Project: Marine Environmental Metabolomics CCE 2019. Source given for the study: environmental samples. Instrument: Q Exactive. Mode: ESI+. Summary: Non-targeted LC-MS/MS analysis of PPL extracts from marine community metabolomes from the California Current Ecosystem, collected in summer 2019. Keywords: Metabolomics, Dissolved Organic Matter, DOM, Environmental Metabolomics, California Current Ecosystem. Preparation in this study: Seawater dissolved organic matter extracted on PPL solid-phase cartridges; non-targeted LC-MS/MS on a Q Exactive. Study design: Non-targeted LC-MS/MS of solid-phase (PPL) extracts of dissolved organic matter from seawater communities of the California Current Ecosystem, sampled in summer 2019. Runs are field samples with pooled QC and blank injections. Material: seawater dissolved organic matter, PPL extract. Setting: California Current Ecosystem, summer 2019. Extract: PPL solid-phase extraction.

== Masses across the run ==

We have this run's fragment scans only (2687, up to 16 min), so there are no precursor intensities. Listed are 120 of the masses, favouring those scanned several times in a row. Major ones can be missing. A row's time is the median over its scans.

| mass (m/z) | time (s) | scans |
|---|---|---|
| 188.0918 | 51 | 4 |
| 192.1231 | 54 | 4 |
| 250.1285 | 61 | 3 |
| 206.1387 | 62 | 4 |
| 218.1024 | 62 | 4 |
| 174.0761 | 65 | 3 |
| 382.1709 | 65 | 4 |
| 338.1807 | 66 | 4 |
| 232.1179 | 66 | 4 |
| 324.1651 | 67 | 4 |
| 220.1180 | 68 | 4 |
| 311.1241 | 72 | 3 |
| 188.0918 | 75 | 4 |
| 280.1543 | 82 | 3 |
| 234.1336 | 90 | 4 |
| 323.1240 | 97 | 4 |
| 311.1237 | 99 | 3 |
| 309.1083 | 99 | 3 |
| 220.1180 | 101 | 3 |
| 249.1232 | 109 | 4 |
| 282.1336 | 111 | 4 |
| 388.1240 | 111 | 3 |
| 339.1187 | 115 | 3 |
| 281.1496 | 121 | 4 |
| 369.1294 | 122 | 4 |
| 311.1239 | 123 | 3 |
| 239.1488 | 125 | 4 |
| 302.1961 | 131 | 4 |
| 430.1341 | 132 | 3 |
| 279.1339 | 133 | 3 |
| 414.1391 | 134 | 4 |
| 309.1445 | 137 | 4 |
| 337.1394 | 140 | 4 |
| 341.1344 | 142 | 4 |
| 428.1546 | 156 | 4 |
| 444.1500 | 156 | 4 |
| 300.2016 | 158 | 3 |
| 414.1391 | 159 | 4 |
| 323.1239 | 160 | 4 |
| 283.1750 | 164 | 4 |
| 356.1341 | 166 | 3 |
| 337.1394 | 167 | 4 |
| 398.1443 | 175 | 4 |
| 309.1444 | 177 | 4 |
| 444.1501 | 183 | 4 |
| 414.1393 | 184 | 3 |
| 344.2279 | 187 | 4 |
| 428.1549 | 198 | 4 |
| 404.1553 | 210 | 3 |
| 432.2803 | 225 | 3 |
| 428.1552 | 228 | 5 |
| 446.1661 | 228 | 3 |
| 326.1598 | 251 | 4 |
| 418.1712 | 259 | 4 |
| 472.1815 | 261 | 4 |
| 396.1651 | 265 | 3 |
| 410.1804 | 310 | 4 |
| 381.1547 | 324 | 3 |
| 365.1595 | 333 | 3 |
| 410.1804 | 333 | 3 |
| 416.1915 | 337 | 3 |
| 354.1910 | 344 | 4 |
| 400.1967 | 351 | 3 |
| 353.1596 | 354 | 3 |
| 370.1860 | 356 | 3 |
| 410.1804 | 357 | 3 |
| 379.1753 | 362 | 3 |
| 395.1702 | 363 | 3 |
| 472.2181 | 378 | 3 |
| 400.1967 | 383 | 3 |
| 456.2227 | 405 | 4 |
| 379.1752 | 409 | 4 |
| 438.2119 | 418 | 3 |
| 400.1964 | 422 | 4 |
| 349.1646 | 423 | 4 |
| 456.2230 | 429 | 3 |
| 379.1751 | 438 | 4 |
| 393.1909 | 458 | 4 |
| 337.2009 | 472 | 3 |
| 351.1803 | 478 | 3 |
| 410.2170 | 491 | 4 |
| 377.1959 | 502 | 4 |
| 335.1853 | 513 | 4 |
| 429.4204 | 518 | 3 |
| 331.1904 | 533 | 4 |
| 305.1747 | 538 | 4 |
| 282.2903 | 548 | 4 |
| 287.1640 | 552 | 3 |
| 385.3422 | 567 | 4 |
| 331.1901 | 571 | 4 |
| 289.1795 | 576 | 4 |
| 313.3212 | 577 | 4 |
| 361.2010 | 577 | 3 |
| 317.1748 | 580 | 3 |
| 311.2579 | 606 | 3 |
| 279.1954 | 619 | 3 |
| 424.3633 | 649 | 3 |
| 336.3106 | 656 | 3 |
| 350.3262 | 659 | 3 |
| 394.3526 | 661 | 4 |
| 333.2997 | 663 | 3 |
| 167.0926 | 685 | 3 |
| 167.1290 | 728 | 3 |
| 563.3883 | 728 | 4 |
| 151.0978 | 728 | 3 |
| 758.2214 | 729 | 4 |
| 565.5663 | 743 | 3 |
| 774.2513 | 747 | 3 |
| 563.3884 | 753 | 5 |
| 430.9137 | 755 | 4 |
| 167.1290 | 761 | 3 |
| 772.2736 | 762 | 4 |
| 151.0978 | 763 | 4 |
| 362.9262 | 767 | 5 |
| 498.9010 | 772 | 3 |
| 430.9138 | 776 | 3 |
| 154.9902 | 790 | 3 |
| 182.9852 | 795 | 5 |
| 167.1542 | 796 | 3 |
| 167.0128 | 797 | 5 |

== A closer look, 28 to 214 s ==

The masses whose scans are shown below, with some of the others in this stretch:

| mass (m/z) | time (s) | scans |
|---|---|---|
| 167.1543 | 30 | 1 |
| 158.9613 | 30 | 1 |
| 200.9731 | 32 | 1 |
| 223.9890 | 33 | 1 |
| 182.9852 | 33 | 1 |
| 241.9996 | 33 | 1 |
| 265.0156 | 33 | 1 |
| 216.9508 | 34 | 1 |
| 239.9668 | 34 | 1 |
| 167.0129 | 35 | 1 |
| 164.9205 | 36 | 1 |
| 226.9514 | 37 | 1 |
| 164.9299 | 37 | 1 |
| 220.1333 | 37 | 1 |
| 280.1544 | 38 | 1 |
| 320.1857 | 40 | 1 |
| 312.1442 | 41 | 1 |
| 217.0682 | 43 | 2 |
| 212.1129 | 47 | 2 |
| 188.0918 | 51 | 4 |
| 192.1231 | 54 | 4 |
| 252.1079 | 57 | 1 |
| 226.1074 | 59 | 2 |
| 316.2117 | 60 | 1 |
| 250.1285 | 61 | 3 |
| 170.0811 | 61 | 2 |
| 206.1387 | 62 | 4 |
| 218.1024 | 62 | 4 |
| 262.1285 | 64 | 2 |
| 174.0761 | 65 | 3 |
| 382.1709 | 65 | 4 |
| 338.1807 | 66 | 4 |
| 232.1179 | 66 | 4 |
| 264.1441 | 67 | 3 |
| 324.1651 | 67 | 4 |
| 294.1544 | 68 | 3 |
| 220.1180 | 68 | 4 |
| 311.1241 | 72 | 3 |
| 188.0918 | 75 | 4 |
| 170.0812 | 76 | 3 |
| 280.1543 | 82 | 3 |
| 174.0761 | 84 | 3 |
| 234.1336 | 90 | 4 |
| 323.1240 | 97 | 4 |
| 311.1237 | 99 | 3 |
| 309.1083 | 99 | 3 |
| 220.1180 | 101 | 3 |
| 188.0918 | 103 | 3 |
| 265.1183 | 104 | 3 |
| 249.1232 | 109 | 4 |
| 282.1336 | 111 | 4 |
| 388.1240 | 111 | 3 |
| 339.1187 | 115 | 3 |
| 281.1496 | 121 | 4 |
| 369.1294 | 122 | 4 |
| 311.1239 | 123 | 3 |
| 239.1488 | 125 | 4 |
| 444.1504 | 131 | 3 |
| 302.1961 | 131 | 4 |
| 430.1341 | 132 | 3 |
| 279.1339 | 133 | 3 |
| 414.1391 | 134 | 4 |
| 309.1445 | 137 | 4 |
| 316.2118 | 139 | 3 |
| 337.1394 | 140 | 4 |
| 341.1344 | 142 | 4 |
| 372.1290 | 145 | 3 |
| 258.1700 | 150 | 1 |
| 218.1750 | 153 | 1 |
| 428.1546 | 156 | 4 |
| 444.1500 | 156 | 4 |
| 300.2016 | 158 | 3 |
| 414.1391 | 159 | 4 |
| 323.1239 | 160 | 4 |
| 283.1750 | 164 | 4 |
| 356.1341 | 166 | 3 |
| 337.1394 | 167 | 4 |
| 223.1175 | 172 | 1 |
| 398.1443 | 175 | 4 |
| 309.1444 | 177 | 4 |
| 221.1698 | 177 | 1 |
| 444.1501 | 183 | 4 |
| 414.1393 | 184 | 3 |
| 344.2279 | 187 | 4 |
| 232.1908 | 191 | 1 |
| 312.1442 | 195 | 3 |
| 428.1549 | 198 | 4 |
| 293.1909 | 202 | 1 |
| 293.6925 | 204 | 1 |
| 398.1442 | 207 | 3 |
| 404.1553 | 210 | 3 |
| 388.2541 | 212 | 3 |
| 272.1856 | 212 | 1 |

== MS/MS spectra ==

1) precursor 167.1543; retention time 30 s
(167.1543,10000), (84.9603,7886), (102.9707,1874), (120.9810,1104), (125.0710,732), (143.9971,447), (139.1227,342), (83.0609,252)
Likely inorganic or metal-containing ion. A better scan would help confirm this.

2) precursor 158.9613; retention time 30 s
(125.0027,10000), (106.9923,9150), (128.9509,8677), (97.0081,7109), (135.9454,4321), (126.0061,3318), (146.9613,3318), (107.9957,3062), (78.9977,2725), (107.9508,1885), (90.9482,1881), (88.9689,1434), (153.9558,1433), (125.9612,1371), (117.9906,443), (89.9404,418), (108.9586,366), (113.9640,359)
Likely salt cluster ion. A better scan would help confirm this.

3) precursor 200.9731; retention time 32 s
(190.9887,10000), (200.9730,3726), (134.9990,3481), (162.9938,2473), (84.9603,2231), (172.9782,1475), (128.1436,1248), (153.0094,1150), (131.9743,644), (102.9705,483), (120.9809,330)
Probably not a sample metabolite as such: calcium adduct ion, CaC8H3NO3+.

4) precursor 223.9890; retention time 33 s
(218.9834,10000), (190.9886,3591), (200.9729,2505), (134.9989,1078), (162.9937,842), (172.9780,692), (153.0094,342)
Likely metal adduct ion.

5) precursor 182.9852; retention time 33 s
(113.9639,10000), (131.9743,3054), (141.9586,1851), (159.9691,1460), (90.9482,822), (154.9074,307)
Likely inorganic or metal-containing ion.

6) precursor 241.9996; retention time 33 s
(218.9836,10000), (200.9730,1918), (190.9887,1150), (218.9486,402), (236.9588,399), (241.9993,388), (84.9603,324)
Likely inorganic or metal-containing ion.

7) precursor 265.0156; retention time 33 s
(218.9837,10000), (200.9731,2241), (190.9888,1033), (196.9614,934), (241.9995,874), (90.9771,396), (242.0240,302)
Likely metal adduct ion.

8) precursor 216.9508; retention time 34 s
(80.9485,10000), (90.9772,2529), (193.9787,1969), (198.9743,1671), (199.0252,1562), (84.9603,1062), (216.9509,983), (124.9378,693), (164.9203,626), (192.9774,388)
Likely inorganic or metal-containing ion.

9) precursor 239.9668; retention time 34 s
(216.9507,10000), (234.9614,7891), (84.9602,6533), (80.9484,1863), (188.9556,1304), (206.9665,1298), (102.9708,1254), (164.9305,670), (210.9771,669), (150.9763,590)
Likely inorganic or metal-containing ion.

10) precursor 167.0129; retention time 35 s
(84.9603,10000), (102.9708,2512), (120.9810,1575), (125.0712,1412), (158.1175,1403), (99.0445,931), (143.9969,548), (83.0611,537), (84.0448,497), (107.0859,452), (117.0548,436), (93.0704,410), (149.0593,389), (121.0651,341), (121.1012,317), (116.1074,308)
Likely inorganic or metal-containing ion.

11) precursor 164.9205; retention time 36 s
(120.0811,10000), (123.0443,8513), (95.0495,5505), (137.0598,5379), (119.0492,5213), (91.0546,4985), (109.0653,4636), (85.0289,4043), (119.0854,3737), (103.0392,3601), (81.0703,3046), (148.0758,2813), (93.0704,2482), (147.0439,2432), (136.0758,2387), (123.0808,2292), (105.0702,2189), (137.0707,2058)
No formula scored well. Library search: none.

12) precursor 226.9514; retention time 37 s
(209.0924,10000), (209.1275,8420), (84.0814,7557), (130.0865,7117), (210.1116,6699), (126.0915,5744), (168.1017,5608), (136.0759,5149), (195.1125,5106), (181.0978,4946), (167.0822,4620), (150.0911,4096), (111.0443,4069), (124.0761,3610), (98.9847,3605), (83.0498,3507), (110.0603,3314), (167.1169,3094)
Likely salt cluster ion. A better scan would help confirm this.

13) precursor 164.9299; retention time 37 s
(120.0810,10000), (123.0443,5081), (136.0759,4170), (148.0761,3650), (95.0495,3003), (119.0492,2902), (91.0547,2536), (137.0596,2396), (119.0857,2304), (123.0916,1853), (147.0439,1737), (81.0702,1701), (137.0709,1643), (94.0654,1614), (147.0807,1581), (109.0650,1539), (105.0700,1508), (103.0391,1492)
No formula scored well. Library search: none.

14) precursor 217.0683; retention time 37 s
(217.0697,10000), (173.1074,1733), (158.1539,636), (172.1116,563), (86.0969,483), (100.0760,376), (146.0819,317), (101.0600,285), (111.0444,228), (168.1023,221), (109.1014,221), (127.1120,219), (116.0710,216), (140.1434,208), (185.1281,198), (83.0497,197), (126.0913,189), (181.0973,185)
Low-mass fragments fit 101.0600 C5H9O2+. No formula scored well. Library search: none.

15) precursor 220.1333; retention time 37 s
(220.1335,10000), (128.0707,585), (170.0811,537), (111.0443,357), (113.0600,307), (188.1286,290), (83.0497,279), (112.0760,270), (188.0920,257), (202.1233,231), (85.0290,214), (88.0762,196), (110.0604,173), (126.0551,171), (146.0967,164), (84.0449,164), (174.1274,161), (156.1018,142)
Likely formula C13H17NO2 ([M+H]+, ion C13H18NO2+).
Peaks: 83.0497 = C5H7O+; 84.0449 = C4H6NO+; 85.0290 = C4H5O2+; 88.0762 = C4H10NO+; 110.0604 = C6H8NO+; 111.0443 = C6H7O2+; 112.0760 = C6H10NO+; 113.0600 = C6H9O2+; 126.0551 = C6H8NO2+ loss of C7H10; 128.0707 = C6H10NO2+ loss of C7H8; 146.0967 = C10H12N+ loss of C3H6O2; 156.1018 = C8H14NO2+ loss of C5H4; 174.1274 = C12H16N+ loss of CH2O2; 202.1233 = C13H16NO+ loss of H2O; 220.1335 = precursor

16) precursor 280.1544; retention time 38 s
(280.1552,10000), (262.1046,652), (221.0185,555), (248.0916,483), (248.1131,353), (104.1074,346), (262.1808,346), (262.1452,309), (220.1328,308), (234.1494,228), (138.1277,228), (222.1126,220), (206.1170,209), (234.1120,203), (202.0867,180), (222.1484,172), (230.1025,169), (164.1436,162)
Tentative composition C15H22NO4+. A better scan would help confirm this.

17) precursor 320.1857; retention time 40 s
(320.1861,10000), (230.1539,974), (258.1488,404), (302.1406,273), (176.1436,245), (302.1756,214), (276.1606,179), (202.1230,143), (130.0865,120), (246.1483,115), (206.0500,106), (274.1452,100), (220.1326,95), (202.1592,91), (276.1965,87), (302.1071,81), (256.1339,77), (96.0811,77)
Tentative composition C18H26NO4+.
Peaks: 96.0811 = C6H10N+; 130.0865 = C6H12NO2+; 176.1436 = C12H18N+; 202.1230 = C13H16NO+; 202.1592 = C14H20N+; 230.1539 = C15H20NO+ loss of C3H6O3; 256.1339 = C16H18NO2+; 258.1488 = C16H20NO2+ loss of C2H6O2; 274.1452 = C16H20NO3+ loss of C2H6O; 276.1606 = C16H22NO3+ loss of C2H4O; 276.1965 = C17H26NO2+ loss of CO2; 302.1756 = C18H24NO3+ loss of H2O; 320.1861 = precursor

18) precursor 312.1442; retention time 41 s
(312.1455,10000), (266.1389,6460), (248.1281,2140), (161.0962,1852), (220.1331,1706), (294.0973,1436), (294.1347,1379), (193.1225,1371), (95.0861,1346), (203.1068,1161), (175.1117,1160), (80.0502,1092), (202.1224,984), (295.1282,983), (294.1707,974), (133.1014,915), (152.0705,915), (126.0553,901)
Level 3: C15H21NO6 | [M+H]+ | 3-Pyrrolidineacetic acid, 2-carboxy-4-[(1Z,3E,5R)-5-carboxy-1-methyl-1,3-hexadien-1-yl]-, (2S,3S,4S)- or isomer | CC(=CC=CC(C)C(=O)O)C1CNC(C(=O)O)C1CC(=O)O.
Peaks: 80.0502 = C5H6N+; 95.0861 = C7H11+; 126.0553 = C6H8NO2+; 133.1014 = C10H13+; 152.0705 = C8H10NO2+; 161.0962 = C11H13O+; 175.1117 = C12H15O+; 193.1225 = C12H17O2+; 202.1224 = C13H16NO+; 203.1068 = C13H15O2+; 220.1331 = C13H18NO2+ loss of C2H4O4; 248.1281 = C14H18NO3+ loss of CH2O2 + H2O; 266.1389 = C14H20NO4+ loss of CH2O2; 294.1347 = C15H20NO5+ loss of H2O; 312.1455 = precursor

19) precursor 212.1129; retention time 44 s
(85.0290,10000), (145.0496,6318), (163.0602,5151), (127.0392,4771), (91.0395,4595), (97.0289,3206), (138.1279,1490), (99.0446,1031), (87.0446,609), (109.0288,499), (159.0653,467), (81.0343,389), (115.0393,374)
Tentatively Methyl beta-galactoside, COC1OC(CO)C(O)C(O)C1O or a related isomer (C7H14O6, [M+NH4]+). Class: Organooxygen compounds.
Peaks: 85.0290 = C4H5O2+; 87.0446 = C4H7O2+; 91.0395 = C3H7O3+; 97.0289 = C5H5O2+; 99.0446 = C5H7O2+; 109.0288 = C6H5O2+; 127.0392 = C6H7O3+; 145.0496 = C6H9O4+; 159.0653 = C7H11O4+ loss of 2 H2O + NH3; 163.0602 = C6H11O5+

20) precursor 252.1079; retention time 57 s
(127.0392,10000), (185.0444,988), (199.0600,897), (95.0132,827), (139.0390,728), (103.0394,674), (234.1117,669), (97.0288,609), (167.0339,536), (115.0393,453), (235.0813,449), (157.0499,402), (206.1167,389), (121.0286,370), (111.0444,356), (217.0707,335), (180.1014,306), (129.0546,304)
Likely formula C9H14O7 ([M+NH4]+, ion C9H18NO7+).
Peaks: 95.0132 = C5H3O2+; 97.0288 = C5H5O2+; 103.0394 = C4H7O3+; 115.0393 = C5H7O3+; 127.0392 = C6H7O3+; 139.0390 = C7H7O3+; 157.0499 = C7H9O4+; 167.0339 = C8H7O4+; 185.0444 = C8H9O5+; 199.0600 = C9H11O5+ loss of 2 H2O + NH3; 235.0813 = C9H15O7+ loss of NH3

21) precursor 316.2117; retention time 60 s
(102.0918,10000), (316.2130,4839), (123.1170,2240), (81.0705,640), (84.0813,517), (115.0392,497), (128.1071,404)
Likely formula C16H29NO5 ([M+H]+, ion C16H30NO5+). Class: Fatty Acyls.
Possible structures for C16H29NO5 [M+H]+ (probability): 0.07 COC(=O)CCC(=O)OCCN1C(C)(C)CC(O)CC1(C)C; 0.03 CC1(C)CC(OC(=O)CCCC(=O)O)CC(C)(C)N1CCO (in silico); 0.03 COC(=O)CCC(=O)OC1CC(C)(C)N(CCO)C(C)(C)C1 (in silico); 0.87 not listed
Peaks: 81.0705 = C6H9+; 84.0813 = C5H10N+; 102.0918 = C5H12NO+; 115.0392 = C5H7O3+; 123.1170 = C9H15+; 128.1071 = C7H14NO+; 316.2130 = precursor

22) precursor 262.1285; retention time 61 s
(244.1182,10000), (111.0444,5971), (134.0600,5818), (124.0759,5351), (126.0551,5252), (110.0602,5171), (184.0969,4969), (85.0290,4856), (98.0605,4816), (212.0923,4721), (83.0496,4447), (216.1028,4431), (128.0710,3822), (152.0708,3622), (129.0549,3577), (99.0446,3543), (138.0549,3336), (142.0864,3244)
Ion formula C11H20NO6+; adduct and structure open.
Peaks: 83.0496 = C5H7O+; 85.0290 = C4H5O2+; 98.0605 = C5H8NO+; 99.0446 = C5H7O2+; 110.0602 = C6H8NO+; 111.0444 = C6H7O2+; 124.0759 = C7H10NO+; 126.0551 = C6H8NO2+; 128.0710 = C6H10NO2+; 129.0549 = C6H9O3+; 134.0600 = C8H8NO+; 138.0549 = C7H8NO2+; 142.0864 = C7H12NO2+; 152.0708 = C8H10NO2+; 184.0969 = C9H14NO3+ loss of C2H6O3; 212.0923 = C10H14NO4+; 244.1182 = C11H18NO5+ loss of H2O

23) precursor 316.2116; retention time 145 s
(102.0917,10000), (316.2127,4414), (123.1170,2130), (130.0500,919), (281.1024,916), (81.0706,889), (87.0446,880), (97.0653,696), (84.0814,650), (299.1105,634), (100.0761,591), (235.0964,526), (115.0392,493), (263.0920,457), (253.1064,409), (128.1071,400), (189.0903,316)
Likely formula C16H29NO5 ([M+H]+, ion C16H30NO5+).
Peaks: 81.0706 = C6H9+; 84.0814 = C5H10N+; 87.0446 = C4H7O2+; 97.0653 = C6H9O+; 100.0761 = C5H10NO+; 102.0917 = C5H12NO+; 115.0392 = C5H7O3+; 123.1170 = C9H15+; 130.0500 = C5H8NO3+; 316.2127 = precursor

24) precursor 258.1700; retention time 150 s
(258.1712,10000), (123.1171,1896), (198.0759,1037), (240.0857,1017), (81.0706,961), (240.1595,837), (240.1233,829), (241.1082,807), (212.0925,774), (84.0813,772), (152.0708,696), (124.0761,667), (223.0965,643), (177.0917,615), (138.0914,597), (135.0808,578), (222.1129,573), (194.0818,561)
Tentative composition C13H24NO4+.
Peaks: 81.0706 = C6H9+; 84.0813 = C5H10N+; 123.1171 = C9H15+; 124.0761 = C7H10NO+; 135.0808 = C9H11O+; 138.0914 = C8H12NO+; 177.0917 = C11H13O2+; 240.1595 = C13H22NO3+ loss of H2O; 258.1712 = precursor

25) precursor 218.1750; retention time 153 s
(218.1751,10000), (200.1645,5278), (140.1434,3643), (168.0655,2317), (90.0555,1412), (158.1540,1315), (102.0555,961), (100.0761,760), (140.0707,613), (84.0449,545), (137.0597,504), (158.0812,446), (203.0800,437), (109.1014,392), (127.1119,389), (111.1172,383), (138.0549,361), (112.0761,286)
Likely formula C11H23NO3 ([M+H]+, ion C11H24NO3+). Class: Carboxylic acids and derivatives.
Peaks: 84.0449 = C4H6NO+; 90.0555 = C3H8NO2+; 100.0761 = C5H10NO+; 102.0555 = C4H8NO2+; 109.1014 = C8H13+; 111.1172 = C8H15+; 112.0761 = C6H10NO+; 127.1119 = C8H15O+ loss of C3H9NO2; 140.1434 = C9H18N+ loss of C2H6O3; 158.1540 = C9H20NO+ loss of C2H4O2; 200.1645 = C11H22NO2+ loss of H2O; 218.1751 = precursor

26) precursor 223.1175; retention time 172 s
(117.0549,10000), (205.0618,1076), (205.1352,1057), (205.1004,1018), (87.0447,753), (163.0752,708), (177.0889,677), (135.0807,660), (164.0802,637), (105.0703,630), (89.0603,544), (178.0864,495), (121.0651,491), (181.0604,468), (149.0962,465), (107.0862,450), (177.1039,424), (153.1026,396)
Likely formula C9H18O6 ([M+H]+, ion C9H19O6+).
Peaks: 87.0447 = C4H7O2+; 89.0603 = C4H9O2+; 105.0703 = C8H9+; 107.0862 = C8H11+; 117.0549 = C5H9O3+; 121.0651 = C8H9O+

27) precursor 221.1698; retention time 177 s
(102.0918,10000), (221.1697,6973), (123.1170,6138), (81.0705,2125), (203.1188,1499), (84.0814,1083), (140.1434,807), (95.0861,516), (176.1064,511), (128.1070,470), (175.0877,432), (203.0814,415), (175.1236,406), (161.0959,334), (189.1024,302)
Low-mass fragments fit 102.0918 C5H12NO+. No formula scored well. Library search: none.

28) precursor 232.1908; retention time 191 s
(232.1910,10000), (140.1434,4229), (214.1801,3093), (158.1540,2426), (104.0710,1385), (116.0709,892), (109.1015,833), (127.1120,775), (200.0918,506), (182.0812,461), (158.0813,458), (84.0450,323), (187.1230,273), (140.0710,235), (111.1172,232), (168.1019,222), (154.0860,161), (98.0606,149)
Likely formula C12H25NO3 ([M+H]+, ion C12H26NO3+).
Peaks: 84.0450 = C4H6NO+; 104.0710 = C4H10NO2+; 109.1015 = C8H13+; 111.1172 = C8H15+; 116.0709 = C5H10NO2+; 127.1120 = C8H15O+; 140.1434 = C9H18N+ loss of C3H8O3; 158.1540 = C9H20NO+ loss of C3H6O2; 214.1801 = C12H24NO2+ loss of H2O; 232.1910 = precursor

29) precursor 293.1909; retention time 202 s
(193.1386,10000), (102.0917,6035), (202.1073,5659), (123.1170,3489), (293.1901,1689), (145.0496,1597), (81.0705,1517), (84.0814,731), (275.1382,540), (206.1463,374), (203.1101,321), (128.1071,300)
Low-mass fragments fit 123.1170 C9H15+, 102.0917 C5H12NO+, 84.0814 C5H10N+, 81.0705 C6H9+. No formula scored well. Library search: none.

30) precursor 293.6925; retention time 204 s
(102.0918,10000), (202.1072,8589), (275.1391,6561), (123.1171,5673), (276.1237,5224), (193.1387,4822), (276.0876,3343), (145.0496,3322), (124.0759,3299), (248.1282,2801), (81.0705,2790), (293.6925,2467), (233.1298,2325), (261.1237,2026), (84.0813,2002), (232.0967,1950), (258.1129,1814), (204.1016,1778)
Low-mass fragments fit 84.0813 C5H10N+, 81.0705 C6H9+. Possible markers: 84.0813 (lysine or pipecolate immonium). No formula scored well. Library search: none.

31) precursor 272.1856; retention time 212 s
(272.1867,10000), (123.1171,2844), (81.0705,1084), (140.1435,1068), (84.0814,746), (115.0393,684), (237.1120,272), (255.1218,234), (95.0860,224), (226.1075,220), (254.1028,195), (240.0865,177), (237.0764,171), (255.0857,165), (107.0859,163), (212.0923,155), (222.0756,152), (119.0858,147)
Likely formula C14H25NO4 ([M+H]+, ion C14H26NO4+).
Possible structures for C14H25NO4 [M+H]+ (probability): 0.09 CC1(C)CC(OC(=O)CCCC(=O)O)CC(C)(C)N1; 0.06 COC(=O)CCC(=O)OC1CC(C)(C)NC(C)(C)C1; 0.85 not listed
Peaks: 81.0705 = C6H9+; 84.0814 = C5H10N+; 95.0860 = C7H11+; 107.0859 = C8H11+; 115.0393 = C5H7O3+; 119.0858 = C9H11+; 123.1171 = C9H15+; 140.1435 = C9H18N+; 272.1867 = precursor

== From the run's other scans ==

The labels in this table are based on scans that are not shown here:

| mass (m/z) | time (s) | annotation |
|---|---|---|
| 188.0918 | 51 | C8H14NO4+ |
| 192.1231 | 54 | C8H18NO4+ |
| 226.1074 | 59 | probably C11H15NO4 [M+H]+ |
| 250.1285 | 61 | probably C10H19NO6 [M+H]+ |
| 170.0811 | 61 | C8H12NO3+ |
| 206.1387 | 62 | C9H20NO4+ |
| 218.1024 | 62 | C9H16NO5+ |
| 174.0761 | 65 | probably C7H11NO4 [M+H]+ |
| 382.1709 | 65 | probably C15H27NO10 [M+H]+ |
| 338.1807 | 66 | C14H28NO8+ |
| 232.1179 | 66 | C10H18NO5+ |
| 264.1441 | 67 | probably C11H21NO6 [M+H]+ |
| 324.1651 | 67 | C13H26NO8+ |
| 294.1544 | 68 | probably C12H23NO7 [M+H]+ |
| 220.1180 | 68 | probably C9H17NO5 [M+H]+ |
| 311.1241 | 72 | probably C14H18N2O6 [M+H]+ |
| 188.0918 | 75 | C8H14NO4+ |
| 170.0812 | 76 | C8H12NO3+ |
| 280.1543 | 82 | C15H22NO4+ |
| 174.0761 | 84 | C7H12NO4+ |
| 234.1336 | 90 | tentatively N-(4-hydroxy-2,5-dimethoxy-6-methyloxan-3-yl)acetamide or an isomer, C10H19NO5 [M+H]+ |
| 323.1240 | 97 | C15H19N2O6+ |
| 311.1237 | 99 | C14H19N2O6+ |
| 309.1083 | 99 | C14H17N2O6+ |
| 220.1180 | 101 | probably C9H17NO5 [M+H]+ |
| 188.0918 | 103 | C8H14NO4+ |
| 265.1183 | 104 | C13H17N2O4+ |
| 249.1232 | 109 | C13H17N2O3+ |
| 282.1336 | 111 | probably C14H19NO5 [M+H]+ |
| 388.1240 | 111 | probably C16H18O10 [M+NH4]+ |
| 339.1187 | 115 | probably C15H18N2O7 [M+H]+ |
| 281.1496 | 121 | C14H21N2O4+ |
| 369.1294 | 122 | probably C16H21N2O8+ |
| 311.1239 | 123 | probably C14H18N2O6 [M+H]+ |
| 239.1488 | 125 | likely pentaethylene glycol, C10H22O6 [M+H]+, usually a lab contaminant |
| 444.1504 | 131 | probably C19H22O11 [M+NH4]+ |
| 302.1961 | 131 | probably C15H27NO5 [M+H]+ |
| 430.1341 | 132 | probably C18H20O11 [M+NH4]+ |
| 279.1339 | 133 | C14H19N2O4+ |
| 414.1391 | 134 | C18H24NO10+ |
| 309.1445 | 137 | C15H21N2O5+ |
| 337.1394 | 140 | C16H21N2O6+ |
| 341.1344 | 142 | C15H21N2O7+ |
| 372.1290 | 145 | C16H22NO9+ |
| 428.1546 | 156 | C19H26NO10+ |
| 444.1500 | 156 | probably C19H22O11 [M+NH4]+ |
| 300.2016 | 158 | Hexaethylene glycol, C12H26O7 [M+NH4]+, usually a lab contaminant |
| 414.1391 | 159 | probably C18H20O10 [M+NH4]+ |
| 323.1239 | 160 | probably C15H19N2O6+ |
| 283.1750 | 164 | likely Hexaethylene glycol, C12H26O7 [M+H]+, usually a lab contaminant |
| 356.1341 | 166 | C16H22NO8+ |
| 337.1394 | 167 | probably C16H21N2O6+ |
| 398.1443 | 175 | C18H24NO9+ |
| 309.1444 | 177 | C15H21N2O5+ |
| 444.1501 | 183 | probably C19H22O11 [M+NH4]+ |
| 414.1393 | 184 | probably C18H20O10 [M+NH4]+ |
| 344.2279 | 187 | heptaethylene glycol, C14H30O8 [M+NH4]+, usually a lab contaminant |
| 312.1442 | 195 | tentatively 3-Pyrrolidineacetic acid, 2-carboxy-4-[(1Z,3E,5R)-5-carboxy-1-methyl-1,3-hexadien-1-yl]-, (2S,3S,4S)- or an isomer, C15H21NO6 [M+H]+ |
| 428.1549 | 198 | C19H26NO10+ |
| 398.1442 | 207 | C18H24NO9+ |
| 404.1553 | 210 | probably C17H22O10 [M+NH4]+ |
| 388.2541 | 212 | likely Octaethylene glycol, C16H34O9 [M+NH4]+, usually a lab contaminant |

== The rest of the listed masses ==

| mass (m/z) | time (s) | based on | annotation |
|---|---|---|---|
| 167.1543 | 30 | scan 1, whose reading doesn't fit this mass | unknown |
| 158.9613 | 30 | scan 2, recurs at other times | probably a salt cluster ion (perhaps background, or a peak's tail) |
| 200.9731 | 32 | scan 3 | probably a calcium adduct ion |
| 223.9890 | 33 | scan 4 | probably a metal adduct ion |
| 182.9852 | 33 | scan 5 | probably an inorganic or metal-containing ion |
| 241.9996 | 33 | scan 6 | probably an inorganic or metal-containing ion |
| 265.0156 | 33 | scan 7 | probably a metal adduct ion |
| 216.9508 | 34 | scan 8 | probably an inorganic or metal-containing ion |
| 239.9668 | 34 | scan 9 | probably an inorganic or metal-containing ion |
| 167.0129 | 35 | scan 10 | probably an inorganic or metal-containing ion |
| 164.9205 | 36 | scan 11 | unknown |
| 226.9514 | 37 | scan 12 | probably a salt cluster ion |
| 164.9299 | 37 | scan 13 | unknown |
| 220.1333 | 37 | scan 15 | probably C13H17NO2 [M+H]+ |
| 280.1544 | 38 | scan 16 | tentatively C15H22NO4+ |
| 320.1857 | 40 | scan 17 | tentatively C18H26NO4+ |
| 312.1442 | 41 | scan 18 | tentatively 3-Pyrrolidineacetic acid, 2-carboxy-4-[(1Z,3E,5R)-5-carboxy-1-methyl-1,3-hexadien-1-yl]-, (2S,3S,4S)- or an isomer, C15H21NO6 [M+H]+ |
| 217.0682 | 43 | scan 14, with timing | probably [M+Na]+ of the molecule that gives 212.1129 (tentatively Methyl beta-galactoside or an isomer) |
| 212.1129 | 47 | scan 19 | tentatively Methyl beta-galactoside or an isomer, C7H14O6 [M+NH4]+ |
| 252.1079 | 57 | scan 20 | probably C9H14O7 [M+NH4]+ |
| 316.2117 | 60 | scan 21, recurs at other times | probably C16H29NO5 [M+H]+ (perhaps background, or a peak's tail) |
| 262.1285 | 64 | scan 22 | C11H20NO6+ |
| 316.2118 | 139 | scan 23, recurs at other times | probably C16H29NO5 [M+H]+ (perhaps background, or a peak's tail) |
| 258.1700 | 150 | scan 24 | tentatively C13H24NO4+ |
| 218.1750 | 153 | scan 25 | probably C11H23NO3 [M+H]+ |
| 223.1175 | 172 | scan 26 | probably C9H18O6 [M+H]+ |
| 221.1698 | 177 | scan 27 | unknown |
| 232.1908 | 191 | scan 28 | probably C12H25NO3 [M+H]+ |
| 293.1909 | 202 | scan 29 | unknown |
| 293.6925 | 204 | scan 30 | unknown |
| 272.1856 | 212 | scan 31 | probably C14H25NO4 [M+H]+ |

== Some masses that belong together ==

- At 47 s, 2 masses probably come from one molecule, tentatively Methyl beta-galactoside or an isomer (C7H14O6): 212.1129 [M+NH4]+ and 217.0682 [M+Na]+.